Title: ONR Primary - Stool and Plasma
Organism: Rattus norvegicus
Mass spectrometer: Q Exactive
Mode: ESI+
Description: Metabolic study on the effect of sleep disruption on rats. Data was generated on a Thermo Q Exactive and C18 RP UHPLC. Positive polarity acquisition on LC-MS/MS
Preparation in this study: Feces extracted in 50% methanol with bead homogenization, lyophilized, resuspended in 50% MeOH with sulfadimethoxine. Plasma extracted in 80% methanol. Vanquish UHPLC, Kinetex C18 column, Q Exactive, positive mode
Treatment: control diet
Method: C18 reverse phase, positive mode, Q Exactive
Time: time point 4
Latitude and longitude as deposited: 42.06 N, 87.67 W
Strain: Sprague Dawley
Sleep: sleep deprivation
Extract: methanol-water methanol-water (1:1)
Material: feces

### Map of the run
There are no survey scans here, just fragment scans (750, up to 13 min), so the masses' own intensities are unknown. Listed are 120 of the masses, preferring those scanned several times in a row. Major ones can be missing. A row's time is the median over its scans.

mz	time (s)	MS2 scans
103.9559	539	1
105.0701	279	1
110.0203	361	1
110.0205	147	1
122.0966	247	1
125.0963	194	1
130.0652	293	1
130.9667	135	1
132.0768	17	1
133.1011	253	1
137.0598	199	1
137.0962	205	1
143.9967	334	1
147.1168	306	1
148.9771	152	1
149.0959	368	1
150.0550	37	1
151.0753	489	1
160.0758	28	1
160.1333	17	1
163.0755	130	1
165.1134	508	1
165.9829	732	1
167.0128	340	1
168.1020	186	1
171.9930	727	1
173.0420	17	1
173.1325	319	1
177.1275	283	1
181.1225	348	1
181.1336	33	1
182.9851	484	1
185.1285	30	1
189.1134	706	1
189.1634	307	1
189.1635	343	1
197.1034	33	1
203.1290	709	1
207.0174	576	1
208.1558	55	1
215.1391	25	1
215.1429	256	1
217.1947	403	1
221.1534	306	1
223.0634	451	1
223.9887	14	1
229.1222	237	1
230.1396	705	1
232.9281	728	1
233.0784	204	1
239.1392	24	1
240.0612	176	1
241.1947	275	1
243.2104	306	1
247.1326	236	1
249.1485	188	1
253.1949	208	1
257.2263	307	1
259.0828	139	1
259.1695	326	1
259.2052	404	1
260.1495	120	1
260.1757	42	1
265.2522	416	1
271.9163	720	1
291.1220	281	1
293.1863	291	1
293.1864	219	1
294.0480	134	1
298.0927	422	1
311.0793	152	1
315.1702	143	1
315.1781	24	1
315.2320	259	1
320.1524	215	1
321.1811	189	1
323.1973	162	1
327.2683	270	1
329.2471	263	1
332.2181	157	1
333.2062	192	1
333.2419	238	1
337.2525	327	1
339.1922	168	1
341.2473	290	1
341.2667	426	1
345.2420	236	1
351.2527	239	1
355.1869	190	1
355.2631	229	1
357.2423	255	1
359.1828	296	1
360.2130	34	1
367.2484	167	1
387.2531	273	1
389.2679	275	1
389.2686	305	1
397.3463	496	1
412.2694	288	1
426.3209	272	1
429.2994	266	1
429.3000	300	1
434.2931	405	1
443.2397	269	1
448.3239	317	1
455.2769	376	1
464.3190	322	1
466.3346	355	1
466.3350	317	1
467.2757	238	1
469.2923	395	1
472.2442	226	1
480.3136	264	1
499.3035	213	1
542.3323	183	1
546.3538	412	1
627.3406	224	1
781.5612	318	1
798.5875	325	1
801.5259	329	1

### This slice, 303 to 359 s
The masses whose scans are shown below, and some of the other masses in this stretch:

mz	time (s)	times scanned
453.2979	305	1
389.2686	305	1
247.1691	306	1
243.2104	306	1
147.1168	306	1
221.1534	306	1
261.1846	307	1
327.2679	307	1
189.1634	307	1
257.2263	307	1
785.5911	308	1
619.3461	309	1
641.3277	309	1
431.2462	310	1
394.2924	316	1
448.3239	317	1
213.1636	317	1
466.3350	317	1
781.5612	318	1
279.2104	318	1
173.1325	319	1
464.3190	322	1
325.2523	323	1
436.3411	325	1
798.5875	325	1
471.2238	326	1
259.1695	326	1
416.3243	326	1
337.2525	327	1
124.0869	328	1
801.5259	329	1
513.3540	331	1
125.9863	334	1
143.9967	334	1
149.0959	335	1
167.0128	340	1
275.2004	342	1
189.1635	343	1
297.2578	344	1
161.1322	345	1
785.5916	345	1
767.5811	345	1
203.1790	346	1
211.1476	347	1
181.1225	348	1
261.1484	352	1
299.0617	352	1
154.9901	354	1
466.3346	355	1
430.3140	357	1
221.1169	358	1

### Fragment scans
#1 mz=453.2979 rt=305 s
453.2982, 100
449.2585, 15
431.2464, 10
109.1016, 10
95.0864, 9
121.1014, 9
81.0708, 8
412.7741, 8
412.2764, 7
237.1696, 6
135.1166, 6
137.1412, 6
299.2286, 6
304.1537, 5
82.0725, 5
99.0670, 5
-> The ion is C27H42NaO4+. Another ion of the same compound would help confirm this.

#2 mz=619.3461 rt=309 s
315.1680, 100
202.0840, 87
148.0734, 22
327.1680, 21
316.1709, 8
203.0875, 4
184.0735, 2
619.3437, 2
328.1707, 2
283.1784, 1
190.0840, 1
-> Likely Stercobilinogen, CCC1C(=O)NC(Cc2[nH]c(Cc3[nH]c(CC4NC(=O)C(C)C4CC)c(C)c3CCC(=O)O)c(CCC(=O)O)c2C)C1C (C33H48N4O6, [M+Na]+). (p = 0.77).
Assigned peaks: 148.0734 C7H11NNaO+ | 202.0840 C10H13NNaO2+ | 619.3437 C33H48N4NaO6+ (precursor)
Chance of each structure for C33H48N4O6 [M+Na]+: Stercobilinogen, CCC1C(=O)NC(Cc2[nH]c(Cc3[nH]c(CC4NC(=O)C(C)C4CC)c(C)c3CCC(=O)O)c(CCC(=O)O)c2C)C1C: 77% | other: 23%

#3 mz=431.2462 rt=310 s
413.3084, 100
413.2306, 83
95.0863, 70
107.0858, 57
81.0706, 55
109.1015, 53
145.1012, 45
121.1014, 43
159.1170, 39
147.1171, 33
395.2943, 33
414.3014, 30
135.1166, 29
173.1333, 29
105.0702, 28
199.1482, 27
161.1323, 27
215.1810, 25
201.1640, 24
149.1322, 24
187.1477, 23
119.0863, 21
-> Small ions: 173.1333 C13H17+, 161.1323 C12H17+, 159.1170 C12H15+, 149.1322 C11H17+, 147.1171 C11H15+, 145.1012 C11H13+, 135.1166 C10H15+, 121.1014 C9H13+, 119.0863 C9H11+, 109.1015 C8H13+, 107.0858 C8H11+, 105.0702 C8H9+, 95.0863 C7H11+, 81.0706 C6H9+. No formula scored well. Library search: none.

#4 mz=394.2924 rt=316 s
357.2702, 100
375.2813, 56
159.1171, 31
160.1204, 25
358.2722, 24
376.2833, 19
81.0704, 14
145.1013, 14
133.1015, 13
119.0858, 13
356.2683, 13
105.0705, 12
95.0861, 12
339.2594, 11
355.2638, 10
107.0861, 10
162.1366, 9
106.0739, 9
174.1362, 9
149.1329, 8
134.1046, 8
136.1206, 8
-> Small ions: 159.1171 C12H15+, 149.1329 C11H17+, 145.1013 C11H13+, 133.1015 C10H13+, 119.0858 C9H11+, 107.0861 C8H11+, 105.0705 C8H9+, 95.0861 C7H11+, 81.0704 C6H9+. No formula scored well. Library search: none.

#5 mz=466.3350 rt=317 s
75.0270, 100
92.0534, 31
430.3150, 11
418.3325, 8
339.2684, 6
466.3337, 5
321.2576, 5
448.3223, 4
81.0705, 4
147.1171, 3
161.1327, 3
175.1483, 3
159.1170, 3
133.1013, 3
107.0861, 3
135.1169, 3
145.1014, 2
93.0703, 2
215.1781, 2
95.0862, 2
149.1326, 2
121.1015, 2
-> [M+H]+ of C27H47NO3S; a weak lead is CSCCNC(=O)CCC(C)C1CCC2C3CCC4CC(O)CCC4(C)C3CC(O)C12C or something close to it. (p = 0.52). Likely class: Steroids and steroid derivatives.
Assigned peaks: 75.0270 C3H7S+ | 81.0705 C6H9+ | 92.0534 C3H10NS+ | 321.2576 C24H33+ | 339.2684 C24H35O+ | 418.3325 C26H44NO3+ | 430.3150 C27H44NOS+ | 466.3337 C27H48NO3S+ (precursor)
Chance of each structure for C27H47NO3S [M+H]+: CSCCNC(=O)CCC(C)C1CCC2C3CCC4CC(O)CCC4(C)C3CC(O)C12C: 31% | CSCCNC(=O)CCC(C)C1CCC2C3C(O)CC4CC(O)CCC4(C)C3CCC12C: 19% | other: 50%

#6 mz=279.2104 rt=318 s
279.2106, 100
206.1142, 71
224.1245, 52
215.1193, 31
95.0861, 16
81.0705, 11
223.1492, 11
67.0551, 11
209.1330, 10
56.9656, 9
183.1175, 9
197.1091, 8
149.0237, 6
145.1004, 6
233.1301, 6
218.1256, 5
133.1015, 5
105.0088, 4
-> Tentative composition C21H27+. Possibly formed in the source. Much of the strong signal is not assigned to this ion.

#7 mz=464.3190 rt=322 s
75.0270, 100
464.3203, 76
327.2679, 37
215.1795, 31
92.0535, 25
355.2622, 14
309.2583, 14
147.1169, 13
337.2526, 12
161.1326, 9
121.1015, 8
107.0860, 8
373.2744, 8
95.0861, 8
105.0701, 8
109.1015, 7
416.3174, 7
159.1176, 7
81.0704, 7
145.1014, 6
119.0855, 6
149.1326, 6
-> Ion C27H46NO3S+, likely [M+H]+ of C27H45NO3S; structure open. (p = 0.72).
Assigned peaks: 75.0270 C3H7S+ | 81.0704 C6H9+ | 92.0535 C3H10NS+ | 95.0861 C7H11+ | 105.0701 C8H9+ | 107.0860 C8H11+ | 109.1015 C8H13+ | 119.0855 C9H11+ | 121.1015 C9H13+ | 145.1014 C11H13+ | 147.1169 C11H15+ | 149.1326 C11H17+ | 159.1176 C12H15+ | 161.1326 C12H17+ | 215.1795 C16H23+ | 309.2583 C23H33+ | 327.2679 C23H35O+ | 337.2526 C24H33O+ | 373.2744 C24H37O3+ | 416.3174 C26H42NO3+ | 464.3203 C27H46NO3S+ (precursor)
Chance of each structure for C27H45NO3S [M+H]+: CSCCNC(=O)CCC(C)C1CCC2C3CCC4CC(O)CCC4(C)C3CC(=O)C12C (in silico): 12% | other: 88%

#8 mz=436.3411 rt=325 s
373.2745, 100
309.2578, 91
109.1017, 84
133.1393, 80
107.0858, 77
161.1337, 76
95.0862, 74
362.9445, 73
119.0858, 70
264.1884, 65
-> Tentative composition C26H46NO4+. (p = 0.71).
Assigned peaks: 95.0862 C7H11+ | 107.0858 C8H11+ | 109.1017 C8H13+ | 119.0858 C9H11+ | 161.1337 C12H17+ | 309.2578 C23H33+ | 373.2745 C24H37O3+

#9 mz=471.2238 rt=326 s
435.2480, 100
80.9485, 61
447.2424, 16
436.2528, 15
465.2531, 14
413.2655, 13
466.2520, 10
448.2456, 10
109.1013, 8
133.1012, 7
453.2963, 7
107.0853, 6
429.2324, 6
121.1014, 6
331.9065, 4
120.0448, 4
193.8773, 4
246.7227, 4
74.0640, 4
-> Losses from the precursor: HCl to 435.2480. Small ions: 133.1012 C10H13+, 121.1014 C9H13+, 109.1013 C8H13+, 107.0853 C8H11+. No formula scored well. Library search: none.

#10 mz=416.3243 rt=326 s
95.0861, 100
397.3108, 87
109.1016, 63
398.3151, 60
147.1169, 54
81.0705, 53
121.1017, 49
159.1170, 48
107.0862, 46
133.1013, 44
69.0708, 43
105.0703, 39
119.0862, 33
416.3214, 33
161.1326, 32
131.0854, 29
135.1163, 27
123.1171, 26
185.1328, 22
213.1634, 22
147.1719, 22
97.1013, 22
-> Tentative composition C27H43O3+. The selected precursor is its M+1 isotope peak. (p = 0.85)

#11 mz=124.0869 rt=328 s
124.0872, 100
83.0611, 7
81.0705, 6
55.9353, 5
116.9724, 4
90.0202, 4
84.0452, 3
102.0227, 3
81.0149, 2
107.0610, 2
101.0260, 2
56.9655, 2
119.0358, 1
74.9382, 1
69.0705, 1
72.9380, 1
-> Tentative composition C6H10N3+.

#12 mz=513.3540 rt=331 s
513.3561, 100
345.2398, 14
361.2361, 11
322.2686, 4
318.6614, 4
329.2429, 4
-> Ion C30H50NaO5+, likely [M+Na]+ of C30H50O5; structure open. (p = 0.71).
Assigned peaks: 345.2398 C20H34NaO3+ | 361.2361 C20H34NaO4+ | 513.3561 C30H50NaO5+ (precursor)

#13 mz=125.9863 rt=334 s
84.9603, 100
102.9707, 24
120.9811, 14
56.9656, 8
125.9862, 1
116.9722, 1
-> Reads as calcium adduct ion (CaC3H4NO2+). (p = 0.65)

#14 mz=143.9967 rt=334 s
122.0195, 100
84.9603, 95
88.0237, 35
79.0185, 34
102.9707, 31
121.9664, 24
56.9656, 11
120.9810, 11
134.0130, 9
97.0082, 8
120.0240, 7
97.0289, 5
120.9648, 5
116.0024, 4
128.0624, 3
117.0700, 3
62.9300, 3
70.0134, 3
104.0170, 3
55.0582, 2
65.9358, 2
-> Small ions: 97.0289 C5H5O2+, 79.0185 C5H3O+. No formula scored well. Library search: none.

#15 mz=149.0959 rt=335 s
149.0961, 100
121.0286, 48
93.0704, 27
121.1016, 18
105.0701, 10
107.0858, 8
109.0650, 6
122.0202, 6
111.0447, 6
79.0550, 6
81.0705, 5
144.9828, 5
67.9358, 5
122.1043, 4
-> The ion is C10H13O+. (p = 1.00).
Assigned peaks: 79.0550 C6H7+ | 81.0705 C6H9+ | 93.0704 C7H9+ | 105.0701 C8H9+ | 107.0858 C8H11+ | 109.0650 C7H9O+ | 121.1016 C9H13+ | 149.0961 C10H13O+ (precursor)

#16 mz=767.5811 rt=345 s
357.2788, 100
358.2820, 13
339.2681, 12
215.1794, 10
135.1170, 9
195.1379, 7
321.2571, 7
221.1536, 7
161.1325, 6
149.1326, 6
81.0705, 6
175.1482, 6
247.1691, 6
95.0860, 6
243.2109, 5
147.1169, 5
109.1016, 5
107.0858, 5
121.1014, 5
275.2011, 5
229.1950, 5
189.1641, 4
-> [M+H]+ of C48H78O7; a weak lead is CC(CCC(=O)OC1CCC2(C)C(CCC3C2CC(O)C2(C)C(C(C)CCC(=O)O)CCC32)C1)C1CCC2C3CCC4CC(O)CCC4(C)C3CC(O)C12C or something close to it. (p = 0.51). Likely class: Steroids and steroid derivatives.
Assigned peaks: 81.0705 C6H9+ | 95.0860 C7H11+ | 107.0858 C8H11+ | 109.1016 C8H13+ | 121.1014 C9H13+ | 135.1170 C10H15+ | 147.1169 C11H15+ | 149.1326 C11H17+ | 161.1325 C12H17+ | 175.1482 C13H19+ | 189.1641 C14H21+ | 195.1379 C12H19O2+ | 215.1794 C16H23+ | 221.1536 C14H21O2+ | 229.1950 C17H25+ | 243.2109 C18H27+ | 247.1691 C16H23O2+ | 275.2011 C18H27O2+ | 321.2571 C24H33+ | 339.2681 C24H35O+ | 357.2788 C24H37O2+

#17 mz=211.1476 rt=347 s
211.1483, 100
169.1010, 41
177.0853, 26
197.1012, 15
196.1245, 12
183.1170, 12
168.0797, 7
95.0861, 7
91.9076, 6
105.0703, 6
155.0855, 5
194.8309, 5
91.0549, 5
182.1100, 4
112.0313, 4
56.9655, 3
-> The ion is C16H19+. This scan alone may not settle the call. (p = 0.95).
Assigned peaks: 91.0549 C7H7+ | 95.0861 C7H11+ | 105.0703 C8H9+ | 155.0855 C12H11+ | 169.1010 C13H13+ | 182.1100 C14H14+• | 183.1170 C14H15+ | 196.1245 C15H16+• | 211.1483 C16H19+ (precursor)

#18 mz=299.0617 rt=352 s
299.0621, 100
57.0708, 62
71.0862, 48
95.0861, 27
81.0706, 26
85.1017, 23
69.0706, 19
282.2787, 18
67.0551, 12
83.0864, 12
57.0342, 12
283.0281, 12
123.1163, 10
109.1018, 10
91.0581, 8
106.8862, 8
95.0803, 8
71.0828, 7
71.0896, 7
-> Reads as metal adduct ion. This scan alone may not settle the call. (p = 0.73)

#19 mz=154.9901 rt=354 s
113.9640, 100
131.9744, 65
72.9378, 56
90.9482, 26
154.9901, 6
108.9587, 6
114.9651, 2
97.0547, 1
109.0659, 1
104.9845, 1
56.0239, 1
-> Reads as inorganic or metal-containing ion. (p = 0.80)

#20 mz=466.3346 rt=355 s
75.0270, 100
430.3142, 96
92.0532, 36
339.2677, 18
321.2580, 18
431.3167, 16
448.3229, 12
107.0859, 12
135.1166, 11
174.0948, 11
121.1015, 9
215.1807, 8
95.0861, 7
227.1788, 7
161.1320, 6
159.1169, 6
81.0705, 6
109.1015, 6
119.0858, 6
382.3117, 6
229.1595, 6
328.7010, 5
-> [M+H]+ of C27H47NO3S; a weak lead is CSCCNC(=O)CCC(C)C1CCC2C3CCC4CC(O)CCC4(C)C3CC(O)C12C or something close to it. (p = 0.52). Likely class: Steroids and steroid derivatives.
Assigned peaks: 75.0270 C3H7S+ | 81.0705 C6H9+ | 92.0532 C3H10NS+ | 95.0861 C7H11+ | 107.0859 C8H11+ | 109.1015 C8H13+ | 119.0858 C9H11+ | 121.1015 C9H13+ | 135.1166 C10H15+ | 159.1169 C12H15+ | 161.1320 C12H17+ | 174.0948 C8H16NOS+ | 215.1807 C16H23+ | 229.1595 C16H21O+ | 321.2580 C24H33+ | 339.2677 C24H35O+ | 382.3117 C26H40NO+ | 430.3142 C27H44NOS+
Chance of each structure for C27H47NO3S [M+H]+: CSCCNC(=O)CCC(C)C1CCC2C3CCC4CC(O)CCC4(C)C3CC(O)C12C: 25% | CSCCNC(=O)CCC(C)C1CCC2C3C(O)CC4CC(O)CCC4(C)C3CCC12C: 19% | other: 56%

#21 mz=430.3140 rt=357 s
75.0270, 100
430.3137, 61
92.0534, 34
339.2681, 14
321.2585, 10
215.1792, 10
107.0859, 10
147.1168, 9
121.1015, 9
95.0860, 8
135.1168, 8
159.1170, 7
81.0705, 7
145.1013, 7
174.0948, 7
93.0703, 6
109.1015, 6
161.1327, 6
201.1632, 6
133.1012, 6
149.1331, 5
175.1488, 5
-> Elutes with scan 20, and the two masses fit one molecule, C27H47NO3S, as [M+H]+ there and [M+H-2H2O]+ here. The ion is then C27H44NOS+.
Assigned peaks: 75.0270 C3H7S+ | 81.0705 C6H9+ | 92.0534 C3H10NS+ | 93.0703 C7H9+ | 95.0860 C7H11+ | 107.0859 C8H11+ | 109.1015 C8H13+ | 121.1015 C9H13+ | 133.1012 C10H13+ | 135.1168 C10H15+ | 145.1013 C11H13+ | 147.1168 C11H15+ | 149.1331 C11H17+ | 159.1170 C12H15+ | 161.1327 C12H17+ | 174.0948 C8H16NOS+ | 175.1488 C13H19+ | 201.1632 C15H21+ | 215.1792 C16H23+ | 321.2585 C24H33+ | 339.2681 C24H35O+ | 430.3137 C27H44NOS+ (precursor)
Chance of each structure for C27H47NO3S [M+H-2H2O]+: CSCCNC(=O)CCC(C)C1CCC2C3C(O)CC4CC(O)CCC4(C)C3CCC12C: 24% | CSCCNC(=O)CCC(C)C1CCC2C3CC(O)C4CC(O)CCC4(C)C3CCC12C (in silico): 11% | CSCCNC(=O)CCC(C)C1CCC2C3CCC4CC(O)CCC4(C)C3CC(O)C12C: 4% | other: 61%

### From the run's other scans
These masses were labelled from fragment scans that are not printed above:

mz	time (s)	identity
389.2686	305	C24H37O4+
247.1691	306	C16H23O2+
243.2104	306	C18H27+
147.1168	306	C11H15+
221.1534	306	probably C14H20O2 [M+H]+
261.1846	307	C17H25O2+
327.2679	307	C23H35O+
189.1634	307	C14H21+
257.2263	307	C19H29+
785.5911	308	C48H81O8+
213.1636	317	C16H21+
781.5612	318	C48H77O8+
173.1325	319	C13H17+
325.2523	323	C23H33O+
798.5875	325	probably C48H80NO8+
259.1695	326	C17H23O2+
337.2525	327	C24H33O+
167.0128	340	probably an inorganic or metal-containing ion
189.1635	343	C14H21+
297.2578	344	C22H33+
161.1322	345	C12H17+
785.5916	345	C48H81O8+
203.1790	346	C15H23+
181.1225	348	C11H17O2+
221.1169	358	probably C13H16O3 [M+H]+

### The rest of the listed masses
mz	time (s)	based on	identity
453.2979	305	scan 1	probably C27H42NaO4+
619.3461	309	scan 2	likely Stercobilinogen, C33H48N4O6 [M+Na]+
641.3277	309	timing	probably [M+2Na-H]+ of the molecule that gives 619.3461 (likely Stercobilinogen)
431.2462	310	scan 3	unlabelled
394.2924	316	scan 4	unlabelled
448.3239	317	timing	probably [M+H-H2O]+ of the molecule that gives 466.3350 (C27H47NO3S)
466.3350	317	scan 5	tentatively CSCCNC(=O)CCC(C)C1CCC2C3CCC4CC(O)CCC4(C)C3CC(O)C12C or an isomer, C27H47NO3S [M+H]+
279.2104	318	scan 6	tentatively C21H27+ (the spectrum may be mixed)
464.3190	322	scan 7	probably C27H45NO3S [M+H]+
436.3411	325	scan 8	tentatively C26H46NO4+
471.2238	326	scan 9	unlabelled
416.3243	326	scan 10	perhaps an isotope peak of C27H43O3+
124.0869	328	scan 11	tentatively C6H10N3+
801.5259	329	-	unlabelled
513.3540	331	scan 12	probably C30H50O5 [M+Na]+
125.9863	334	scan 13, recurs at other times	probably a calcium adduct ion (perhaps background, or a peak's tail)
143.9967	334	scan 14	unlabelled
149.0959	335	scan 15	C10H13O+
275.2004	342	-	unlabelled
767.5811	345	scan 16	tentatively CC(CCC(=O)OC1CCC2(C)C(CCC3C2CC(O)C2(C)C(C(C)CCC(=O)O)CCC32)C1)C1CCC2C3CCC4CC(O)CCC4(C)C3CC(O)C12C or an isomer, C48H78O7 [M+H]+
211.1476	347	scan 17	probably C16H19+
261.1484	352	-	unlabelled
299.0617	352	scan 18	probably a metal adduct ion
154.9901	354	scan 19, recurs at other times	probably an inorganic or metal-containing ion (perhaps background, or a peak's tail)
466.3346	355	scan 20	tentatively CSCCNC(=O)CCC(C)C1CCC2C3CCC4CC(O)CCC4(C)C3CC(O)C12C or an isomer, C27H47NO3S [M+H]+
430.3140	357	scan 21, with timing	probably [M+H-2H2O]+ of the molecule that gives 466.3346 (C27H47NO3S)

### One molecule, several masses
- At 309 s, 2 masses probably come from one molecule, likely Stercobilinogen (C33H48N4O6): 619.3461 [M+Na]+ and 641.3277 [M+2Na-H]+.
- At 317 s, 2 masses probably come from one molecule, tentatively CSCCNC(=O)CCC(C)C1CCC2C3CCC4CC(O)CCC4(C)C3CC(O)C12C or an isomer (C27H47NO3S): 466.3350 [M+H]+ and 448.3239 [M+H-H2O]+.
- At 355 s, 2 masses probably come from one molecule, tentatively CSCCNC(=O)CCC(C)C1CCC2C3CCC4CC(O)CCC4(C)C3CC(O)C12C or an isomer (C27H47NO3S): 466.3346 [M+H]+ and 430.3140 [M+H-2H2O]+.